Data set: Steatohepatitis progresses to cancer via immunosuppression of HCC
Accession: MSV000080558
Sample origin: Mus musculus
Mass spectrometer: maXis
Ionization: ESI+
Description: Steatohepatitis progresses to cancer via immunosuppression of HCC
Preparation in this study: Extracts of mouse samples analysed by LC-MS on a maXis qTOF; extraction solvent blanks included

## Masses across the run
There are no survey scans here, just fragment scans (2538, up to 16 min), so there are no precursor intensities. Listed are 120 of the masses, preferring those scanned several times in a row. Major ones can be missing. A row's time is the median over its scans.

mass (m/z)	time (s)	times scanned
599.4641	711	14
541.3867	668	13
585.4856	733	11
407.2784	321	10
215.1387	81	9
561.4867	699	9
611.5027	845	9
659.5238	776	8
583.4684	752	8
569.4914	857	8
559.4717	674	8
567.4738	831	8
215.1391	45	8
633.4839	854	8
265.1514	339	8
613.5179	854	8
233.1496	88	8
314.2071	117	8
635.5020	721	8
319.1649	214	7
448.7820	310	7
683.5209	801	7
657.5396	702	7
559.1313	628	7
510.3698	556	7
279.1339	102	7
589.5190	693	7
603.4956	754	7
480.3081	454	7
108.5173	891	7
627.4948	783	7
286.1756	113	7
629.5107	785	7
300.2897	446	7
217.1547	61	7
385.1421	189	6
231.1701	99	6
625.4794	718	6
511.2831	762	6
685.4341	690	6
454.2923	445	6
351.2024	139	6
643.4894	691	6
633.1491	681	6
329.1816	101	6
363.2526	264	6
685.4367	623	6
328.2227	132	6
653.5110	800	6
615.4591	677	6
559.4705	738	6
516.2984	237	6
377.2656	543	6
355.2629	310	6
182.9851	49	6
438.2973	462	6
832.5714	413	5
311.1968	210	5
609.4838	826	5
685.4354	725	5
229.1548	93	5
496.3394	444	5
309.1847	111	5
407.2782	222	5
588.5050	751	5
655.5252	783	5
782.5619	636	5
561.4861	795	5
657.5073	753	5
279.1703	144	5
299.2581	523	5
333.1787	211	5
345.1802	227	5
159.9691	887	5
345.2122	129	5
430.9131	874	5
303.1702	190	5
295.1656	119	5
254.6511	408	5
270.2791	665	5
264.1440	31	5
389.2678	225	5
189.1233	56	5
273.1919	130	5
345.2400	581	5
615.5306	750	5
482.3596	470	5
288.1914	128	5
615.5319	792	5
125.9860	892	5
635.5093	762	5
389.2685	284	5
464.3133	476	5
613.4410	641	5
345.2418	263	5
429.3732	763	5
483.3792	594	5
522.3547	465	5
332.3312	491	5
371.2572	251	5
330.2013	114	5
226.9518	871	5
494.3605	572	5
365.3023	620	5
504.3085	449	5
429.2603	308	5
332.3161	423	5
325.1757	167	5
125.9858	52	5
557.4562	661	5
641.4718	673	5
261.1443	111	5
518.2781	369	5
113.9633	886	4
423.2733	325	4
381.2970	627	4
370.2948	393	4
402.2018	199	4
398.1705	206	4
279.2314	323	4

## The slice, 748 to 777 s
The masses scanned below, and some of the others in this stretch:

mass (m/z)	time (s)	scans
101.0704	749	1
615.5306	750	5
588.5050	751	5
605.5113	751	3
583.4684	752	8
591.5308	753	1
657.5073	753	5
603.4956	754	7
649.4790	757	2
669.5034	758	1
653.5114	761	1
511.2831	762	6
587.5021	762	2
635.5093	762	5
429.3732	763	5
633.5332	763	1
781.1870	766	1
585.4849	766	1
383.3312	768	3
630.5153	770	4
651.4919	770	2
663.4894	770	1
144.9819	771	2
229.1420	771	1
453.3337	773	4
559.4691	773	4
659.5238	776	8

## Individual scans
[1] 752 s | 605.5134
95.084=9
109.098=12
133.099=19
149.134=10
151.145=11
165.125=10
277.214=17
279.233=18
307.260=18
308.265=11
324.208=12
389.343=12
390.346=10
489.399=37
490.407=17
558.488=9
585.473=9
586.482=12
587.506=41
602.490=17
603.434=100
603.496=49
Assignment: Best ion formula, uncertain: C38H69O5+.

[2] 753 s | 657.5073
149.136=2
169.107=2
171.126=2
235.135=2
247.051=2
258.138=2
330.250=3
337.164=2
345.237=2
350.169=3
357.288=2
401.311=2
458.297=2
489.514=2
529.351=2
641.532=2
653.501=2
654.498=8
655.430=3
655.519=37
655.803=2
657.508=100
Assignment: Best ion formula, uncertain: C39H70NaO6+. A better scan would help confirm this.

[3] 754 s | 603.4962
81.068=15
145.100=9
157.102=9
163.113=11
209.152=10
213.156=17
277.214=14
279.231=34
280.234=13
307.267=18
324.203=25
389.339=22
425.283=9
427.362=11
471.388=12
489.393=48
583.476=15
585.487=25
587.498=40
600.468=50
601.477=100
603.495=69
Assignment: The ion is C38H67O5+. A better scan would help confirm this.

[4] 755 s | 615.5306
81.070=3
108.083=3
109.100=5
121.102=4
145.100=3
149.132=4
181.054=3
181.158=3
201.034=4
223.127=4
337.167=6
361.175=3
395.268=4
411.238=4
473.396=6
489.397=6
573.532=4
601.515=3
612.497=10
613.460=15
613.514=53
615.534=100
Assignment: Ranked ion formulas (unconfirmed): C35H71N2O6+ 0.09. Small ions: 149.132 C11H17+, 145.100 C11H13+, 81.070 C6H9+.

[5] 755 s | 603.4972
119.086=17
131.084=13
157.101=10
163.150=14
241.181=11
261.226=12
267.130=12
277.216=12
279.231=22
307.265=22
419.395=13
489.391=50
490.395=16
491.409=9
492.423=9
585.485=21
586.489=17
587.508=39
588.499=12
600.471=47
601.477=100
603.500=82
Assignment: Losses from the precursor: H2O to 585.485.

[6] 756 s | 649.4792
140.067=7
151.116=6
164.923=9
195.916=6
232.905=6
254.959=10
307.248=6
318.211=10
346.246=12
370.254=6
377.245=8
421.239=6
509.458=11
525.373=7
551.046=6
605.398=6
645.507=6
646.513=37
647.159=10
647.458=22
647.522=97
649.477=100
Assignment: Best ion formula, uncertain: C40H66NaO5+. This ion alone may not settle the call. Some main peaks are unassigned, so the spectrum may be mixed.

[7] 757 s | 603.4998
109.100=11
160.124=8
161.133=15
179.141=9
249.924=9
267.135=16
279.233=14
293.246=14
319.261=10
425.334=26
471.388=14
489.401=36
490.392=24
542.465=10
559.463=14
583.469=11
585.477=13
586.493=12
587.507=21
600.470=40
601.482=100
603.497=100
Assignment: Best ion formula, uncertain: C38H67O5+. A better scan would help confirm this.

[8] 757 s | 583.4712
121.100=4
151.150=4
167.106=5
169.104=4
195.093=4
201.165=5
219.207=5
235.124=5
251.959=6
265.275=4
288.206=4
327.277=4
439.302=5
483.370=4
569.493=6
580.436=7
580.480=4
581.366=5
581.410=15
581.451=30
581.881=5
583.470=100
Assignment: Best ion formula, uncertain: C36H64NaO4+. This ion alone may not settle the call.

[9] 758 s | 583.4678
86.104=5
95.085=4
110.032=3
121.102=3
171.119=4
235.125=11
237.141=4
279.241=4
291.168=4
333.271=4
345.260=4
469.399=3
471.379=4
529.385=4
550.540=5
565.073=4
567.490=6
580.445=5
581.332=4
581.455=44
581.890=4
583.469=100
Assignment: The ion is C36H64NaO4+. This ion alone may not settle the call.

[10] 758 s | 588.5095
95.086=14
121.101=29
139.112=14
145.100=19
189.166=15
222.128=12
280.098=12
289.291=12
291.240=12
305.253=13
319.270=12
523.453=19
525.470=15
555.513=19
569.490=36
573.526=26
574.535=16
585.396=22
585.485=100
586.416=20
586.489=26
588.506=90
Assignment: Small ions: 121.101 C9H13+.

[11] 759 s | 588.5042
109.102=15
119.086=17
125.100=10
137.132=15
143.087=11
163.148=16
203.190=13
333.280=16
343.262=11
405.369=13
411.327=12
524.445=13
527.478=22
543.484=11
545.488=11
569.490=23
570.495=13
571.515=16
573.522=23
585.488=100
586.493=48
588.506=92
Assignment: Best ion formula, uncertain: C38H67O4+. The selected precursor is its M+1 isotope peak.

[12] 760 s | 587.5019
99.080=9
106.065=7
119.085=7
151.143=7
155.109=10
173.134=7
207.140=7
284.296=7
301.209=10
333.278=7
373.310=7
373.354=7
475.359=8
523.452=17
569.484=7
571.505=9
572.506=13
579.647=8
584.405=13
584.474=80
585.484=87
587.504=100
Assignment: Best ion formula, uncertain: C38H67O4+. A better scan would help confirm this.

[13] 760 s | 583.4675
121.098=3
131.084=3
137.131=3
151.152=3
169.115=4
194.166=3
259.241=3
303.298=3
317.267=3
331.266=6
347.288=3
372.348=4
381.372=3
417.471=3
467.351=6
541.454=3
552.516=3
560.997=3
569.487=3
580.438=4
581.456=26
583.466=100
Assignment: Best ion formula, uncertain: C36H64NaO4+. This ion alone may not settle the call.

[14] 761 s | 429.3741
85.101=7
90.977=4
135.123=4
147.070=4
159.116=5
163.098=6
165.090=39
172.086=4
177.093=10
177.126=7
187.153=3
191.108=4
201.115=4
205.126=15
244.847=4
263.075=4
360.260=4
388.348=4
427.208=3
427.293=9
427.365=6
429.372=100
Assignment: Small ions: 172.086 C10H10N3+, 159.116 C12H15+, 85.101 C6H13+.

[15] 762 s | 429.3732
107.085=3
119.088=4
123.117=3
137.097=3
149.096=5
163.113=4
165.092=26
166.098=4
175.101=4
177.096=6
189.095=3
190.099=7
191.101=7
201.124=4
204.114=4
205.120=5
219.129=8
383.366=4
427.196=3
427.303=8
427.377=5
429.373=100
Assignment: The ion is C29H49O2+. A better scan would help confirm this.

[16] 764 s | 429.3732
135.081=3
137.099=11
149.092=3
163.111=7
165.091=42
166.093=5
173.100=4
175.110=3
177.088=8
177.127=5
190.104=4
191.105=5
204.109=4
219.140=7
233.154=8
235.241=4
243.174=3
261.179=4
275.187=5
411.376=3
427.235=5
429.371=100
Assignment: Best ion formula, uncertain: C29H49O2+.

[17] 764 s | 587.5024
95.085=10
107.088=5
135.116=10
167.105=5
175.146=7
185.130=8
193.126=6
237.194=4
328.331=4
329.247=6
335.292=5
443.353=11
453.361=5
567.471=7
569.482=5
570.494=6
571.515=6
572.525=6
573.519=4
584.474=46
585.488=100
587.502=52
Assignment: Best ion formula, uncertain: C38H67O4+.

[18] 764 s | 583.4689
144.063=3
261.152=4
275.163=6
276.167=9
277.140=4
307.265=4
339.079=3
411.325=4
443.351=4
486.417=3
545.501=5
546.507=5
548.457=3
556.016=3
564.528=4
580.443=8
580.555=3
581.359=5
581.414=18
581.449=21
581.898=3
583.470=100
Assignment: Best ion formula, uncertain: C38H63O4+. A better scan would help confirm this.

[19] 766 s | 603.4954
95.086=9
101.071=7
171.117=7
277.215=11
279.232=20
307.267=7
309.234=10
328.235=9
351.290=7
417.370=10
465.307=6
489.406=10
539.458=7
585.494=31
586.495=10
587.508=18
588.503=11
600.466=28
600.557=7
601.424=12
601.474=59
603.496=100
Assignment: Best ion formula, uncertain: C38H67O5+. A better scan would help confirm this.

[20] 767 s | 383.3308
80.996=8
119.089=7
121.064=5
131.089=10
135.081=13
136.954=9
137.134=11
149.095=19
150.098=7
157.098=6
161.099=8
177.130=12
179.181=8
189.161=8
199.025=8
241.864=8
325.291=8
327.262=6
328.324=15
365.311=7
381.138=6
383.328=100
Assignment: Best ion formula, uncertain: C27H43O+. A better scan would help confirm this.

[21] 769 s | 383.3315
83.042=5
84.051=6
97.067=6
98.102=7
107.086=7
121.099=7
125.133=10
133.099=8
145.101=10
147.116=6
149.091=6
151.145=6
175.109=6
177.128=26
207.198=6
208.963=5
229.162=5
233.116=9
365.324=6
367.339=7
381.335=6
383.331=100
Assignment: Best ion formula, uncertain: C27H43O+. A better scan would help confirm this.

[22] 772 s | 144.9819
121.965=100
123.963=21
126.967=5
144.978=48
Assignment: Likely inorganic or metal-containing ion. A better scan would help confirm this. Estimated probability 0.78.

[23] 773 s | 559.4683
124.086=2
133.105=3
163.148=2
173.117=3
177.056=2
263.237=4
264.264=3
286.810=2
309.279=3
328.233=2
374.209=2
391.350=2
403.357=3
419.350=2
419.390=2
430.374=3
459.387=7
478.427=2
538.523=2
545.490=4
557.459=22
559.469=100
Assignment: Small ions: 173.117 C9H17O3+, 163.148 C12H19+.

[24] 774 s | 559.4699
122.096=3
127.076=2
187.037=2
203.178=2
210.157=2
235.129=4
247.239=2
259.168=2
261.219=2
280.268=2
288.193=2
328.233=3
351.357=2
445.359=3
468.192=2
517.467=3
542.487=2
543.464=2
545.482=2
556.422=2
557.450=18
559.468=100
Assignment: Best ion formula, uncertain: C36H63O4+. A better scan would help confirm this.

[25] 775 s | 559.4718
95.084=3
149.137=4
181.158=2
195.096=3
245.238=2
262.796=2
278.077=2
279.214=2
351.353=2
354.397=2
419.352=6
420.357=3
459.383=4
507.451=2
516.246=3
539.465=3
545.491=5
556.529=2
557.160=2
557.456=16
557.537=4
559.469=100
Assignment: Best ion formula, uncertain: C36H63O4+.

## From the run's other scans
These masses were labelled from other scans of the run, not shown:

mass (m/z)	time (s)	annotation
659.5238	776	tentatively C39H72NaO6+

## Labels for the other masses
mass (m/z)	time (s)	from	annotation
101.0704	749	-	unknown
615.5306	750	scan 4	unknown
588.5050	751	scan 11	perhaps an isotope peak of C38H67O4+
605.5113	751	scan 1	tentatively C38H69O5+
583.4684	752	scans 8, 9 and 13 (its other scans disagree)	tentatively C36H64NaO4+
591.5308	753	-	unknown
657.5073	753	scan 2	tentatively C39H70NaO6+
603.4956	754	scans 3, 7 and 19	probably C38H67O5+
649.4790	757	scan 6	tentatively C40H66NaO5+ (the spectrum may be mixed)
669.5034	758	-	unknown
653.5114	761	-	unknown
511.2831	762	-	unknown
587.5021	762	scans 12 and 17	tentatively C38H67O4+
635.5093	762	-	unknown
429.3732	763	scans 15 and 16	probably C29H49O2+
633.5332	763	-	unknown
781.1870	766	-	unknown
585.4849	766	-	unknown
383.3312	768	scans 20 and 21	tentatively C27H43O+
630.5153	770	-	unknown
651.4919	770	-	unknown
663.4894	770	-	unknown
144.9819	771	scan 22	probably an inorganic or metal-containing ion
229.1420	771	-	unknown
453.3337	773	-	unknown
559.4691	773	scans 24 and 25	tentatively C36H63O4+